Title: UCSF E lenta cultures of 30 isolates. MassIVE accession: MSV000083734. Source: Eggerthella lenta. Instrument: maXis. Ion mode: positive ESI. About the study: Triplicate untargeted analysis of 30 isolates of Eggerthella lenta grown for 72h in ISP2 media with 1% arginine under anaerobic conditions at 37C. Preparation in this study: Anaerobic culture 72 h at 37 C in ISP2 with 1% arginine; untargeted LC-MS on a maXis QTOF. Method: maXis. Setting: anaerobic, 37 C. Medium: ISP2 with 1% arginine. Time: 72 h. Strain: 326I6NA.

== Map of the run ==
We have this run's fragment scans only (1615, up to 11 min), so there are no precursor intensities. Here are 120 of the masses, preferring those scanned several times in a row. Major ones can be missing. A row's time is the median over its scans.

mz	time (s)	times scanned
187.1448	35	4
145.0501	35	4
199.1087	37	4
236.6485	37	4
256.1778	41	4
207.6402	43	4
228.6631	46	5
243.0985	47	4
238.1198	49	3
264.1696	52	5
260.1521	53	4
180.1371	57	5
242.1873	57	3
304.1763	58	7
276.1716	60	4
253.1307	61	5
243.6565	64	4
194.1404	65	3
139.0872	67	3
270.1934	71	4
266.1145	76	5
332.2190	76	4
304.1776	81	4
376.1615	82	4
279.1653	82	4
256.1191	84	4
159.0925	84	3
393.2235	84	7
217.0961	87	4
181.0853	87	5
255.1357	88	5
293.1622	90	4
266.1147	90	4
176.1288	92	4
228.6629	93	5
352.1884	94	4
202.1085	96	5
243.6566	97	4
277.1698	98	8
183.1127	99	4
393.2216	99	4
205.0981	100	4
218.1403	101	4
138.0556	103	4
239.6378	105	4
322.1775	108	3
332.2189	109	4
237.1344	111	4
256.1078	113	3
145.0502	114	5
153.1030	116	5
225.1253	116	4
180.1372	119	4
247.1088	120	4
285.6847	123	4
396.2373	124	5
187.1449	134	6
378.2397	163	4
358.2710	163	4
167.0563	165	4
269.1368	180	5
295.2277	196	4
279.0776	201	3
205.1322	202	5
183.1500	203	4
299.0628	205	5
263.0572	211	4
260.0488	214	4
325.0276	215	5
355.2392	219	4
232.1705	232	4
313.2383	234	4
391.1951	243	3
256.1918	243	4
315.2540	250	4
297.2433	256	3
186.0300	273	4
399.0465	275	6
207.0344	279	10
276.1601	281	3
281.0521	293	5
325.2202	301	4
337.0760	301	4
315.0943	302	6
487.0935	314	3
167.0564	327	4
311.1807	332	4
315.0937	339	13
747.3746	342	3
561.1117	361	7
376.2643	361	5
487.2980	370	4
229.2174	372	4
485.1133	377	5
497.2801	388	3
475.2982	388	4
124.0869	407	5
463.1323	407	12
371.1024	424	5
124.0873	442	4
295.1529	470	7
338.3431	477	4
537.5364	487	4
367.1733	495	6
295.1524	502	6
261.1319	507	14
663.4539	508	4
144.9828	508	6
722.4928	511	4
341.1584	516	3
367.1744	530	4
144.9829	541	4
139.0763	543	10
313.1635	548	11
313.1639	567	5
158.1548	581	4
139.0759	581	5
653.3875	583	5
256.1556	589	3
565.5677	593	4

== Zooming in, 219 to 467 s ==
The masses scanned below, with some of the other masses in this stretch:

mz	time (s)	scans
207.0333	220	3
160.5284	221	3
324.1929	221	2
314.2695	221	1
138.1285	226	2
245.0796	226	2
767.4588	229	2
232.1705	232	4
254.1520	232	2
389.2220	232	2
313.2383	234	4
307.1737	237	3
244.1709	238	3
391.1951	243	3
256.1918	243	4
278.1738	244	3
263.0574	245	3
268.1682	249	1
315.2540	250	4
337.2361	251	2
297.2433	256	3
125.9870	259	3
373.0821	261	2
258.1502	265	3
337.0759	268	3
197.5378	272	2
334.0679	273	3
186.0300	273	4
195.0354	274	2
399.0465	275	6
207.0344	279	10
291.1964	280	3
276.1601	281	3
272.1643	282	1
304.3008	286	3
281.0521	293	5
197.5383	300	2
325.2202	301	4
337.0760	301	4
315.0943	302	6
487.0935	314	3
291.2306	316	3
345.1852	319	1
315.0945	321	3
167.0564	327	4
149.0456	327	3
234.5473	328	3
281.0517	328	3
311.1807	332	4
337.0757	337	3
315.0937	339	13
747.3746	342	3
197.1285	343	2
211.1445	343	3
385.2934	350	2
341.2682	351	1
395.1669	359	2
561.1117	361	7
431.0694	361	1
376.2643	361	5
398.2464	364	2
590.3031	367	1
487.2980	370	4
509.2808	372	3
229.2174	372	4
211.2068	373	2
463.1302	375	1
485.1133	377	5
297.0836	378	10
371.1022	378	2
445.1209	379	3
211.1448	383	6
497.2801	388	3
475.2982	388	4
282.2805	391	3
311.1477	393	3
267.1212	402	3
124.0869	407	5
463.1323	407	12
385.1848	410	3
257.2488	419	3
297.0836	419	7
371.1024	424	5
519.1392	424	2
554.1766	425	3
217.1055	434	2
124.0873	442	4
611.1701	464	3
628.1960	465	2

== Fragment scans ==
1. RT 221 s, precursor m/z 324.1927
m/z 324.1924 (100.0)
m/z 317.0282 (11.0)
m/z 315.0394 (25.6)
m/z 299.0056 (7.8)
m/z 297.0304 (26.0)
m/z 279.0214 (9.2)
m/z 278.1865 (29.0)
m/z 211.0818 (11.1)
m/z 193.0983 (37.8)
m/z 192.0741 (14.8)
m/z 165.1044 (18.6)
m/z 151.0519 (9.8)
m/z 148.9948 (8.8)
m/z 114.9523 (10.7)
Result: Ion formula probably C16H26N3O4+.

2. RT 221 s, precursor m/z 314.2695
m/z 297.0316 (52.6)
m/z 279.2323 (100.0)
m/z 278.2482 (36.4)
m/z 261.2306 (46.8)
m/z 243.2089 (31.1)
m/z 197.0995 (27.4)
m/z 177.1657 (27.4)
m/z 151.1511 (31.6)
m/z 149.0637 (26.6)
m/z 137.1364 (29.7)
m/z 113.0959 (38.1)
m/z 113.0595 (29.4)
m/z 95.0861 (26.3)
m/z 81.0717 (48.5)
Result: Ion formula C18H36NO3+; adduct and structure open. Much of the strong signal is not assigned to this ion.

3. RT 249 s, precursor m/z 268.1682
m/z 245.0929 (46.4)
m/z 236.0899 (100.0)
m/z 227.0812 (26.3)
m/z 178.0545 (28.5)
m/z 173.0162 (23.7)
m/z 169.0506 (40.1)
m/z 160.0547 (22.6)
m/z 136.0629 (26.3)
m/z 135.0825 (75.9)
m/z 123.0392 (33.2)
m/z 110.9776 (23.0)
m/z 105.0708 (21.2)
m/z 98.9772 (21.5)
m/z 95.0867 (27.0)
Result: Ion formula probably C16H23NNaO+. This ion alone may not settle the call. Much of the strong signal is not assigned to this ion.

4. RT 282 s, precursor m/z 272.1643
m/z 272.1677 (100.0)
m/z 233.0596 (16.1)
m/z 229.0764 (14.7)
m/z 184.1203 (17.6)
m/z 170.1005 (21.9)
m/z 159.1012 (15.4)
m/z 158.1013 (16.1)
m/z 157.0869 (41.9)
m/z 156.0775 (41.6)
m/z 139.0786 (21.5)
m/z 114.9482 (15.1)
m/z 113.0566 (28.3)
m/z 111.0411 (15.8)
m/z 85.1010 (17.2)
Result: Small ions: 85.1010 C6H13+.

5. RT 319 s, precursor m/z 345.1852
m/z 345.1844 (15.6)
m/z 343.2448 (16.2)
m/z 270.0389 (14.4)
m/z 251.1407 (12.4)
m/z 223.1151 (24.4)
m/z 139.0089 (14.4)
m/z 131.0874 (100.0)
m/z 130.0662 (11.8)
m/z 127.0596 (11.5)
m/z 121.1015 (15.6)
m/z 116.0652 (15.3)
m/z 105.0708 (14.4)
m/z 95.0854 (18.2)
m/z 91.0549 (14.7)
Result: Small ions: 130.0662 C9H8N+, 121.1015 C9H13+, 105.0708 C8H9+, 95.0854 C7H11+, 91.0549 C7H7+.

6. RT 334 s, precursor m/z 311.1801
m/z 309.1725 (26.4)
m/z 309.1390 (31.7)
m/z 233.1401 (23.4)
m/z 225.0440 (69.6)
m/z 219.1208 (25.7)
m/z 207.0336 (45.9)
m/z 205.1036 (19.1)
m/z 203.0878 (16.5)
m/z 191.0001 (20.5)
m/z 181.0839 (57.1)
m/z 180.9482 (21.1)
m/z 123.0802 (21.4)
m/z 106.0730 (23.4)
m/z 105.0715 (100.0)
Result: Unassigned.

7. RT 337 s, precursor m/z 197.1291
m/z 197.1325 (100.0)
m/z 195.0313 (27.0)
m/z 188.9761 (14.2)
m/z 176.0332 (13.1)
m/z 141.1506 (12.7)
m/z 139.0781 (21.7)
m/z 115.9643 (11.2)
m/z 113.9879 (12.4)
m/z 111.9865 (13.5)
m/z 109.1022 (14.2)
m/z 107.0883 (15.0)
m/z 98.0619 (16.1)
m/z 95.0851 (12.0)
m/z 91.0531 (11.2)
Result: Small ions: 109.1022 C8H13+, 95.0851 C7H11+.

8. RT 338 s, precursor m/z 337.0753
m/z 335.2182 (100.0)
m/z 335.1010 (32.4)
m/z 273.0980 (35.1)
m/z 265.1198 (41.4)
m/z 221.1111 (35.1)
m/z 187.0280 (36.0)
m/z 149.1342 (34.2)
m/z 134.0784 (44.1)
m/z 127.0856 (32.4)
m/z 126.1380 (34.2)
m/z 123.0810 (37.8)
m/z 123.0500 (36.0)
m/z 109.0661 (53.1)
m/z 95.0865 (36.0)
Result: Small ions: 123.0810 C8H11O+, 95.0865 C7H11+.

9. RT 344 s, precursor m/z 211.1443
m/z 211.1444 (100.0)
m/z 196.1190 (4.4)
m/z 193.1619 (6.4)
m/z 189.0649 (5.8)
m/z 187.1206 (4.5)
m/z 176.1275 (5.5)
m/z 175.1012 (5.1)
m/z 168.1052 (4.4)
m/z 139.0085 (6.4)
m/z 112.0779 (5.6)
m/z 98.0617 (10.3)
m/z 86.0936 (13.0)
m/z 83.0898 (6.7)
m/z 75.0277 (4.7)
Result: Ion formula probably C11H19N2O2+.

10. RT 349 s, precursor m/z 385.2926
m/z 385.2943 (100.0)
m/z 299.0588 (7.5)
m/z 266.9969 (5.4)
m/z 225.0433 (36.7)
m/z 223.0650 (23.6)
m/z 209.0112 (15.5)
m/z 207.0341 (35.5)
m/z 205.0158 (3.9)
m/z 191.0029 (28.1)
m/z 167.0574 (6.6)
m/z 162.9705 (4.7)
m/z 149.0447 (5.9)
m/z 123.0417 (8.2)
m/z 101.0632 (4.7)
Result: Likely siloxane background ion.

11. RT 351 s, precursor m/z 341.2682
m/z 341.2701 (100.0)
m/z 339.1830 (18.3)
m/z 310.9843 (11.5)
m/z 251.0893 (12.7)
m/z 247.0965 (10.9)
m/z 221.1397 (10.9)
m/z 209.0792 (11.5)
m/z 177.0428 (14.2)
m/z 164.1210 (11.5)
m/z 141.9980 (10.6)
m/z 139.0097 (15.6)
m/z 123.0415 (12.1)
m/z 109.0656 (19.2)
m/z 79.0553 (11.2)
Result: Small ions: 109.0656 C7H9O+, 79.0553 C6H7+.

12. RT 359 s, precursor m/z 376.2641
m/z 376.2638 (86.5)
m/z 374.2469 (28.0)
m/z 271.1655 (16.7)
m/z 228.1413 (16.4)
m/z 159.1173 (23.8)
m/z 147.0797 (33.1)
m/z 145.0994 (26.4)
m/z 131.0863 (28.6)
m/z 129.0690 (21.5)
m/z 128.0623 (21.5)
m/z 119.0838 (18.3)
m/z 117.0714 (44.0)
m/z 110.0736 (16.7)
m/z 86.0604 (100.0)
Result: Ion formula C26H34NO+; adduct and structure open. This scan alone may not settle the call.

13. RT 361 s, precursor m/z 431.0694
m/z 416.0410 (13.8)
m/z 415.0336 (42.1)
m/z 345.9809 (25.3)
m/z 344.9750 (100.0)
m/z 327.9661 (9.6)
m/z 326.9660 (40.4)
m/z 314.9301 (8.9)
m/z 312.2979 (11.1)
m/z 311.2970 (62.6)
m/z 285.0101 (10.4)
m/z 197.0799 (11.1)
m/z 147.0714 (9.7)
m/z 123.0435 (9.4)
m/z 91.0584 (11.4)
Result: Mass differences fit C6H10O4 to 285.0101.

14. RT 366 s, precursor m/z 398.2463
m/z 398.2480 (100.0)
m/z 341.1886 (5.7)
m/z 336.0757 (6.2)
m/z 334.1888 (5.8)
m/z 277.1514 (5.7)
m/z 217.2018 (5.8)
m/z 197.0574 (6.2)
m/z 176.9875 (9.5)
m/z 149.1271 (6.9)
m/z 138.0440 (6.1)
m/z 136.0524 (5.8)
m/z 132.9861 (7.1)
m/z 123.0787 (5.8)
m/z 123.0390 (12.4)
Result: Ion formula probably C26H33NNaO+. This ion alone may not settle the call.

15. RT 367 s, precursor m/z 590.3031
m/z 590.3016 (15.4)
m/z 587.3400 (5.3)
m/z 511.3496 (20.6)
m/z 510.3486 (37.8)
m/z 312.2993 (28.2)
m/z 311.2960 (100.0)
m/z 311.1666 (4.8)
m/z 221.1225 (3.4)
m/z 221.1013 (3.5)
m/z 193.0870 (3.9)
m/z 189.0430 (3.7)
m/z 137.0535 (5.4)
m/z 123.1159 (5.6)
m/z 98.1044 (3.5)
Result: Ion formula probably C25H52NO10S2+.
Assigned peaks:
  590.3016: precursor
  511.3496: C25H51O10+
  510.3486: C25H52NO7S+
  311.2960: C20H39O2+
Structure candidates for C25H52NO10S2 [M]+, most likely first:
  CCCCCCCCCCCCCCCCCC(=O)OCC[N+](C)(CCOS(=O)(=O)O)CCOS(=O)(=O)O (in silico), p=0.16
  none of these, p=0.84

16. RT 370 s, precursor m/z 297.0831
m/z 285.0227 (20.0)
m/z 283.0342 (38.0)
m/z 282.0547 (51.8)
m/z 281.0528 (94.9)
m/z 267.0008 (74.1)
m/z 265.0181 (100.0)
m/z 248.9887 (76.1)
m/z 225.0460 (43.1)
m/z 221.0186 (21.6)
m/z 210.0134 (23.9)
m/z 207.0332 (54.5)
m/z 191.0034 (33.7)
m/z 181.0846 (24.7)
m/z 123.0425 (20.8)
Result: Likely siloxane background ion.

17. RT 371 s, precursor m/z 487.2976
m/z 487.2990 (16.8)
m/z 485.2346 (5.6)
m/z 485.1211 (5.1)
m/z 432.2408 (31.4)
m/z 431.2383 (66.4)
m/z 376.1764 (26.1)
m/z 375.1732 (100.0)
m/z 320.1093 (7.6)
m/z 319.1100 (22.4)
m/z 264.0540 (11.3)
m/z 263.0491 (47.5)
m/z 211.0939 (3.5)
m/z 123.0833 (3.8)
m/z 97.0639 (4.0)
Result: Ion C29H44O4P+, likely [M+H]+ of C29H43O4P; structure open. This scan alone may not settle the call.
Assigned peaks:
  487.2990: precursor
  375.1732: C21H28O4P+
  319.1100: C17H20O4P+
Structure candidates for C29H43O4P [M+H]+, most likely first:
  CC(C)(C)c1cc2c(c(C(C)(C)C)c1)OP(=O)(O)Oc1c(cc(C(C)(C)C)cc1C(C)(C)C)C2, p=0.43
  none of these, p=0.57

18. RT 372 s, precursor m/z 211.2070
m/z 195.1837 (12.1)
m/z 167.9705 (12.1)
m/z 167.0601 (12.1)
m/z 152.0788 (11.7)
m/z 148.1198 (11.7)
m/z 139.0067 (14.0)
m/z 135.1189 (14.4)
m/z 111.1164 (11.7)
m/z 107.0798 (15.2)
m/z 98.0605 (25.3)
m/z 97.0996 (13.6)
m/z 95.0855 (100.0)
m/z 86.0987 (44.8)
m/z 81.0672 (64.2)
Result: Ion formula C14H27O+; adduct and structure open. This scan alone may not settle the call.

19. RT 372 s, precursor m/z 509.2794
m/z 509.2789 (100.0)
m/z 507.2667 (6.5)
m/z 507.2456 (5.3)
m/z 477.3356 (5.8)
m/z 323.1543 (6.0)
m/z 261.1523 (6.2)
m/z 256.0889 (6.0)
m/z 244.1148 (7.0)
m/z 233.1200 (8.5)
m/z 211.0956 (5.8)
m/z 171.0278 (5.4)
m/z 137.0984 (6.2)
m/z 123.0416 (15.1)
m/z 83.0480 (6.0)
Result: Comes out with scan 17, and together they fit one molecule, C29H43O4P, as [M+H]+ there and [M+Na]+ here. The ion is then C29H43NaO4P+.

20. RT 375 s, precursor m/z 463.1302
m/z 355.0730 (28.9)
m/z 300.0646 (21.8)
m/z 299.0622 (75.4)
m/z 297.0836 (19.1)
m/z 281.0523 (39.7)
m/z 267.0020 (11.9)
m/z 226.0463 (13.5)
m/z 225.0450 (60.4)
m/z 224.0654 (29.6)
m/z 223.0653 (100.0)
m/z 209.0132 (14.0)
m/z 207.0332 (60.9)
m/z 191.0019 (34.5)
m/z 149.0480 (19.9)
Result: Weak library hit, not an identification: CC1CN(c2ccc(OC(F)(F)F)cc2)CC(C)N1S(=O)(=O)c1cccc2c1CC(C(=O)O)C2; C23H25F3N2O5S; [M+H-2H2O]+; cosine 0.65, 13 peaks.

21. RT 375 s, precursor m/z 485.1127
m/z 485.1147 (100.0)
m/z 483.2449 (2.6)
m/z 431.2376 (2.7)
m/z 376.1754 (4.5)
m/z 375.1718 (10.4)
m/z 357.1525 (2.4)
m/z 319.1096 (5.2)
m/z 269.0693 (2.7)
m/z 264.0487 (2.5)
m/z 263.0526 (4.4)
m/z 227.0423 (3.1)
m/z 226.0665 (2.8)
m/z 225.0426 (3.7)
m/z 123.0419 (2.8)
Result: Ion formula probably C23H21F3N2NaO3S+. This ion alone may not settle the call.

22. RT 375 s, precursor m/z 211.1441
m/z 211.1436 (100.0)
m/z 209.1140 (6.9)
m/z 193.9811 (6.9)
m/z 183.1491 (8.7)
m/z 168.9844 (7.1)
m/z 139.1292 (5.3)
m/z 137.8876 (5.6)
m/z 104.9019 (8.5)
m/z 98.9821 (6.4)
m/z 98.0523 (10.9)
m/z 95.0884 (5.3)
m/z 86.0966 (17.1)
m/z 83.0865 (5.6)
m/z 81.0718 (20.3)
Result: Ion formula probably C11H19N2O2+.

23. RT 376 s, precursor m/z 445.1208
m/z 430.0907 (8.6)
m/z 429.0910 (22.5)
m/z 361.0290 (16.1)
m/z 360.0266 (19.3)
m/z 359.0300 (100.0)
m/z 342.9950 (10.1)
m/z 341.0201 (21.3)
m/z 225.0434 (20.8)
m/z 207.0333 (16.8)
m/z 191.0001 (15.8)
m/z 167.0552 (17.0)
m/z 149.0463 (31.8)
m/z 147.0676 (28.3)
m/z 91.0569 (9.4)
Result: Likely siloxane background ion.

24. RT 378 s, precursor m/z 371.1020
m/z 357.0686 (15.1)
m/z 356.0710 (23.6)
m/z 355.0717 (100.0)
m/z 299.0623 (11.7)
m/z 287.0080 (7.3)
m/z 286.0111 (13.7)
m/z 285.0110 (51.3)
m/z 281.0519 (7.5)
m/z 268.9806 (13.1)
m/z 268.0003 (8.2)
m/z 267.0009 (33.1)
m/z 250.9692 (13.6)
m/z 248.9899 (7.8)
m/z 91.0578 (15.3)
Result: Likely siloxane background ion.

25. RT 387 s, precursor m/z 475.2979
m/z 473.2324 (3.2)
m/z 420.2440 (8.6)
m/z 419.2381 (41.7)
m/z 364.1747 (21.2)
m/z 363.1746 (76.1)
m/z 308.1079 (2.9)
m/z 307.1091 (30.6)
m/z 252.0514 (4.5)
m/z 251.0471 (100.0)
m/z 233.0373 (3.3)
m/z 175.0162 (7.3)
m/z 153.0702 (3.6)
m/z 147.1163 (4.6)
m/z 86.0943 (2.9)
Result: Ion C28H44O4P+, likely [M+H]+ of C28H43O4P; structure open. Class: Organic phosphoric acids and derivatives.
Assigned peaks:
  363.1746: C20H28O4P+
  307.1091: C16H20O4P+
  251.0471: C12H12O4P+
  175.0162: C6H8O4P+
  147.1163: C11H15+

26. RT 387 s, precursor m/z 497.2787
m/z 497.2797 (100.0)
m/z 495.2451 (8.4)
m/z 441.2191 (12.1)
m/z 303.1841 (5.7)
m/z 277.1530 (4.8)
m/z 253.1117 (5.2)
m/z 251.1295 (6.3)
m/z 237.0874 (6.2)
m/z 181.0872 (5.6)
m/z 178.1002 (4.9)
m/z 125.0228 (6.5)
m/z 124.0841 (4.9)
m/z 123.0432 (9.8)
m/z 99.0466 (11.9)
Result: Elutes with scan 25, and the two masses fit one molecule, C28H43O4P, as [M+H]+ there and [M+Na]+ here. The ion is then C28H43NaO4P+.

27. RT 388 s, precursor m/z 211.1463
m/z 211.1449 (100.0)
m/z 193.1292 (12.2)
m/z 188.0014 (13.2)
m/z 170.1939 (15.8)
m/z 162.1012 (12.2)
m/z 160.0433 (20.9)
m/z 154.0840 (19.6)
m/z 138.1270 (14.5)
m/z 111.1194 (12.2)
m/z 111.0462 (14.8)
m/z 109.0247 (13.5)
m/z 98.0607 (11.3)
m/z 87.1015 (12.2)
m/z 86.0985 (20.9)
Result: Small ions: 98.0607 C5H8NO+.

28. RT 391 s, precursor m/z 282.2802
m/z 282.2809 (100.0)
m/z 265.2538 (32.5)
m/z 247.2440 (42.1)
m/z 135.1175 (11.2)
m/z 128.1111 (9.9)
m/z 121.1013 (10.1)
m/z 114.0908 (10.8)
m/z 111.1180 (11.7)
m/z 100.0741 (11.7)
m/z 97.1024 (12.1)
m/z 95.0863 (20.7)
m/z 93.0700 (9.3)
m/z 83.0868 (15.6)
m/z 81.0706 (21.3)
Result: Ion C18H36NO+, likely [M+H]+ of C18H35NO; structure open.
Assigned peaks:
  282.2809: precursor
  265.2538: C18H33O+
  247.2440: C18H31+
  135.1175: C10H15+
  121.1013: C9H13+
  114.0908: C6H12NO+
  111.1180: C8H15+
  97.1024: C7H13+
  95.0863: C7H11+
  93.0700: C7H9+
  81.0706: C6H9+

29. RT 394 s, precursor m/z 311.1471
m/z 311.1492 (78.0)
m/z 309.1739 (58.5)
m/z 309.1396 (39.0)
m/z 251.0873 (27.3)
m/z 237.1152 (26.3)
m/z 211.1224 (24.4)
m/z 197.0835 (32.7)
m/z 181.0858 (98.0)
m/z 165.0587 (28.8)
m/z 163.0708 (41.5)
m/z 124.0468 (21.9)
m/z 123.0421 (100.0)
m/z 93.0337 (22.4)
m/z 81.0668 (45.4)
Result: Ion formula probably C14H24NaO6+.

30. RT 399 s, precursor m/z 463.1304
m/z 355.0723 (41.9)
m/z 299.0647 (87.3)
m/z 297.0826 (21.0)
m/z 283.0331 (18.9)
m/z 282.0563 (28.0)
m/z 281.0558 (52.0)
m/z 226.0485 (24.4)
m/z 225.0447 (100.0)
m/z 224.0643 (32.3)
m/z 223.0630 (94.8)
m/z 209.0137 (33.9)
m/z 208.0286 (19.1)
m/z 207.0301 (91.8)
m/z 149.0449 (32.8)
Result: Likely siloxane background ion.

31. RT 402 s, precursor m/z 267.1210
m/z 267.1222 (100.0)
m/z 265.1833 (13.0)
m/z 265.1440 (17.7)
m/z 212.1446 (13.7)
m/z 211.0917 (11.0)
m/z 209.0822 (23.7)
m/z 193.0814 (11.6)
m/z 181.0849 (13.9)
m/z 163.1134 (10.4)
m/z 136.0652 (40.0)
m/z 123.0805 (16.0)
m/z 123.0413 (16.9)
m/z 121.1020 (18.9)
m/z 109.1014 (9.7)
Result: Ion formula probably C12H20NaO5+. This spectrum alone may not be enough to confirm it.

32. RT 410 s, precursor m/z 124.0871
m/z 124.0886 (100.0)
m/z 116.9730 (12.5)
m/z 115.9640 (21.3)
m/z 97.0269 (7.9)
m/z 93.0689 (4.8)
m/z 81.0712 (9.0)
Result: Ion formula C6H10N3+; adduct and structure open. This scan alone may not settle the call.

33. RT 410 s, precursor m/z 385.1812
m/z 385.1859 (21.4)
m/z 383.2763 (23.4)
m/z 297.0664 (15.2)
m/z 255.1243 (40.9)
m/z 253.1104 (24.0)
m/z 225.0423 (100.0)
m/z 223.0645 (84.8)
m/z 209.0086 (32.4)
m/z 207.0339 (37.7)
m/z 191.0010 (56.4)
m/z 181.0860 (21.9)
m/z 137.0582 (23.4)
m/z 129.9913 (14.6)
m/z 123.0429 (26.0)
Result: Likely siloxane background ion. This scan alone may not settle the call.

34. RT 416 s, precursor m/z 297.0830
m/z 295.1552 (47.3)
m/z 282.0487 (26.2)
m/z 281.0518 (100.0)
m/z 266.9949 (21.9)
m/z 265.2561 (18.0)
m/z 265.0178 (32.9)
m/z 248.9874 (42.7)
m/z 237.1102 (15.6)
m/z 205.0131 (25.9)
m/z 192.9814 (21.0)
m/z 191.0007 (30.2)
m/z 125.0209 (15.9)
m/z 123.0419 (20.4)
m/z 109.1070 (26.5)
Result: [M+Na]+ of C12H13F3N2O2; best candidate, uncertain: Fluzinamide, CNC(=O)N1CC(Oc2cccc(C(F)(F)F)c2)C1. Much of the strong signal is not assigned to this ion.

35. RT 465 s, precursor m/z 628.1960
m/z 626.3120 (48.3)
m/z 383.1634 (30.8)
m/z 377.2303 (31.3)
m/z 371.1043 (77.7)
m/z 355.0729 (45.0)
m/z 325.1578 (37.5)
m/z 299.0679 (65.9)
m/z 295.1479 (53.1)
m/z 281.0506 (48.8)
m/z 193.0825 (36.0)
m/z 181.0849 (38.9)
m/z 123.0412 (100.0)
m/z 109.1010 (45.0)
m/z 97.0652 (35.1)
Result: Small ions: 109.1010 C8H13+, 97.0652 C6H9O+.

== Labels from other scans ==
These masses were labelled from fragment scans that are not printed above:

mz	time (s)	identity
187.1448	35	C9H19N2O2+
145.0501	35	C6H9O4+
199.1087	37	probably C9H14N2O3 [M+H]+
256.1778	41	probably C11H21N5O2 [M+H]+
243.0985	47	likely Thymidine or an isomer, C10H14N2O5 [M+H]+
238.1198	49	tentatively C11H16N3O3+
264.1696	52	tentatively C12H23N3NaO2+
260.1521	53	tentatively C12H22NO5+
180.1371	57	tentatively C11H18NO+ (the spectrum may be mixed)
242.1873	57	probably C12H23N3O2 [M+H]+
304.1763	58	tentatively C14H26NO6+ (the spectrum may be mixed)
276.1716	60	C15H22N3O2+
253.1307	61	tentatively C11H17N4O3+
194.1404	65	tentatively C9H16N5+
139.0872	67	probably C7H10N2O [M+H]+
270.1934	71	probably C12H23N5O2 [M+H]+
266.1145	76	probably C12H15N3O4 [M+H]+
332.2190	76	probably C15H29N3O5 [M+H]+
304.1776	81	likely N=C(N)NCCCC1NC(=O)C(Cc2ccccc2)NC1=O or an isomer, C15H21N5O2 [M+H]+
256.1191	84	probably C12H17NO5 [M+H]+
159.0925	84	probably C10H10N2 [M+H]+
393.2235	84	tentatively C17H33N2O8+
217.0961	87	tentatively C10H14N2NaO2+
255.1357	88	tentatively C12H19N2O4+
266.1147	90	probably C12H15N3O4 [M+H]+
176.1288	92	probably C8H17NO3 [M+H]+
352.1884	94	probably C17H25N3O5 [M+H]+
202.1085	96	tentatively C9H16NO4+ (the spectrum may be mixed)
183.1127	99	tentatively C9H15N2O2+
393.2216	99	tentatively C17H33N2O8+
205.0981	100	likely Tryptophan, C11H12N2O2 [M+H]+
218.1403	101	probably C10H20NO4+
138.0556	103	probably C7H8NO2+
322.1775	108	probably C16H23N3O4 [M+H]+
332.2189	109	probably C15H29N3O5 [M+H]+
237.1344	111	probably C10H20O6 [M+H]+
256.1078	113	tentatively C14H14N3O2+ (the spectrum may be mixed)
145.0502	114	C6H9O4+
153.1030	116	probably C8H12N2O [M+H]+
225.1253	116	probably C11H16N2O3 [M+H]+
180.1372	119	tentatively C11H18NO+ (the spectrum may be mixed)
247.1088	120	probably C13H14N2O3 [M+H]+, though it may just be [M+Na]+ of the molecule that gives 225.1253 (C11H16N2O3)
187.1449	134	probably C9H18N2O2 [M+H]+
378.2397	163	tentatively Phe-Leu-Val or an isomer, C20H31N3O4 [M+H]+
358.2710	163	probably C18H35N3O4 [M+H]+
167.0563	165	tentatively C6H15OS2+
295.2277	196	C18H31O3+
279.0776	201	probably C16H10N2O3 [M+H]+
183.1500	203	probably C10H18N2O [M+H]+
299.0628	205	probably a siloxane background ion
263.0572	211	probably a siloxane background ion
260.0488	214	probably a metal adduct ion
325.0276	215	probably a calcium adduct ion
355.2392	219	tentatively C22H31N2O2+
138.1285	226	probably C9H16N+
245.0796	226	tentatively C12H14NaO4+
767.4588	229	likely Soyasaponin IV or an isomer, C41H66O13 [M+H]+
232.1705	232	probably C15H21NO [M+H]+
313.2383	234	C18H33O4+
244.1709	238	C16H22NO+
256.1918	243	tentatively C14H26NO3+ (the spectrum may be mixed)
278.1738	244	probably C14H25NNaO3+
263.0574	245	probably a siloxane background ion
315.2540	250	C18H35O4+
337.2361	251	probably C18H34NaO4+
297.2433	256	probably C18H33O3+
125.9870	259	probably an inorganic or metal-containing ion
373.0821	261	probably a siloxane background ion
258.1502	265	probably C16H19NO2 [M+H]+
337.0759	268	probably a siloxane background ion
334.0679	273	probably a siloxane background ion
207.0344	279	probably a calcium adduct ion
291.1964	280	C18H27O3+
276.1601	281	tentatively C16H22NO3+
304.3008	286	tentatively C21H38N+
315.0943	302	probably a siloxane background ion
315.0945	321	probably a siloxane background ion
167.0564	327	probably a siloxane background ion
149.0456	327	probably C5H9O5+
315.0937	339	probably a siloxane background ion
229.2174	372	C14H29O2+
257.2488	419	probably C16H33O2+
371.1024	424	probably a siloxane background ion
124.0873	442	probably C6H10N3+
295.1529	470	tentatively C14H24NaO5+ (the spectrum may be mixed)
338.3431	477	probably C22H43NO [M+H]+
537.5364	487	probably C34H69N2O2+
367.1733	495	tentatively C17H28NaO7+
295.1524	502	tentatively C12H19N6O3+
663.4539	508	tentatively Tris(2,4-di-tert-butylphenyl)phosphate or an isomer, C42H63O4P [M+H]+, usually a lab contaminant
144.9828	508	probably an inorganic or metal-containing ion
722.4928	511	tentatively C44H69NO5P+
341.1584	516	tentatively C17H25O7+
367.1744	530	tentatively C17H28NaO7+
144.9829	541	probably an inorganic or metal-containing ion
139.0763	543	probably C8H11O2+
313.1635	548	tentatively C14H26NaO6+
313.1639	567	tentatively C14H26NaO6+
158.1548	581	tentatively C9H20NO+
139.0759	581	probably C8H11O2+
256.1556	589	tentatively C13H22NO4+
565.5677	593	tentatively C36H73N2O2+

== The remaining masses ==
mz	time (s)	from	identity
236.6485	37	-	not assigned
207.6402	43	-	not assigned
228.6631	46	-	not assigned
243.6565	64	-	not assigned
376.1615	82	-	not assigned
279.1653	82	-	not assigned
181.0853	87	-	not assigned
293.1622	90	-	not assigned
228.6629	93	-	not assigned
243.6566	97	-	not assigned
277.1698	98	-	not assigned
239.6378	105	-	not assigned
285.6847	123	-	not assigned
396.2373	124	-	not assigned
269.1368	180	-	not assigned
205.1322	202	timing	probably [M+Na]+ of the molecule that gives 183.1500 (C10H18N2O)
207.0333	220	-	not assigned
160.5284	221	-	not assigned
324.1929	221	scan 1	tentatively C16H26N3O4+
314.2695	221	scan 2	probably C18H36NO3+ (the spectrum may be mixed)
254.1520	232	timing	probably [M+Na]+ of the molecule that gives 232.1705 (C15H21NO)
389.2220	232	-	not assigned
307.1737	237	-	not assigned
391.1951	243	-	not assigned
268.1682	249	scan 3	tentatively C16H23NNaO+ (the spectrum may be mixed)
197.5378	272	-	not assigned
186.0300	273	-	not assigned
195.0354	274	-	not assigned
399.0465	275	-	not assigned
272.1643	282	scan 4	not assigned
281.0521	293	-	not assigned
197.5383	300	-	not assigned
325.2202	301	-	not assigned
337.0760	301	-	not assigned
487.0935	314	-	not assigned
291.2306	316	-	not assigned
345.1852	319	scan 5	not assigned
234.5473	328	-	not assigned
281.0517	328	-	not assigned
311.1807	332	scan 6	not assigned
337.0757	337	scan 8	not assigned
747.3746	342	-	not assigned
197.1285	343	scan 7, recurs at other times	not assigned (perhaps background, or a peak's tail)
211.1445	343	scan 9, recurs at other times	tentatively C11H19N2O2+ (perhaps background, or a peak's tail)
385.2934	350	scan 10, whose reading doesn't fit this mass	not assigned
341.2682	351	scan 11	not assigned
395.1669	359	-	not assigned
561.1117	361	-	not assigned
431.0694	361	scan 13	not assigned
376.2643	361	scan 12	probably C26H34NO+
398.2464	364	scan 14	tentatively C26H33NNaO+
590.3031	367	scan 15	tentatively C25H52NO10S2+
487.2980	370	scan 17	probably C29H43O4P [M+H]+
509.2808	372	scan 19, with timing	probably [M+Na]+ of the molecule that gives 487.2980 (C29H43O4P)
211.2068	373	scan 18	probably C14H27O+
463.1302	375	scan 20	not assigned
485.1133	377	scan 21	tentatively C23H21F3N2NaO3S+
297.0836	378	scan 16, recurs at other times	probably a siloxane background ion (perhaps background, or a peak's tail)
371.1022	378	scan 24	probably a siloxane background ion
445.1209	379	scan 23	probably a siloxane background ion
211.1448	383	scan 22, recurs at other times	tentatively C11H19N2O2+ (perhaps background, or a peak's tail)
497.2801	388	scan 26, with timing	probably [M+Na]+ of the molecule that gives 475.2982 (C28H43O4P)
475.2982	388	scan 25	probably C28H43O4P [M+H]+
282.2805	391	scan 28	probably C18H35NO [M+H]+
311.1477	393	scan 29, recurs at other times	tentatively C14H24NaO6+ (perhaps background, or a peak's tail)
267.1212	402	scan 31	tentatively C12H20NaO5+
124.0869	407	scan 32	probably C6H10N3+
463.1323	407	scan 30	probably a siloxane background ion
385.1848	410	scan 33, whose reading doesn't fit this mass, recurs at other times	not assigned (perhaps background, or a peak's tail)
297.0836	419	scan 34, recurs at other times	tentatively Fluzinamide, C12H13F3N2O2 [M+Na]+ (the spectrum may be mixed) (perhaps background, or a peak's tail)
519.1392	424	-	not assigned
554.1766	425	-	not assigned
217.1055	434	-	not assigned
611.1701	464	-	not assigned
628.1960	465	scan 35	not assigned
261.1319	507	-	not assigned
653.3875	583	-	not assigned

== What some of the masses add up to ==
- At 203 s, 2 masses probably come from one molecule, C10H18N2O: 183.1500 [M+H]+ and 205.1322 [M+Na]+.
- At 232 s, 2 masses probably come from one molecule, C15H21NO: 232.1705 [M+H]+ and 254.1520 [M+Na]+.
- At 370 s, 2 masses probably come from one molecule, C29H43O4P: 487.2980 [M+H]+ and 509.2808 [M+Na]+.
- At 388 s, 2 masses probably come from one molecule, C28H43O4P: 475.2982 [M+H]+ and 497.2801 [M+Na]+.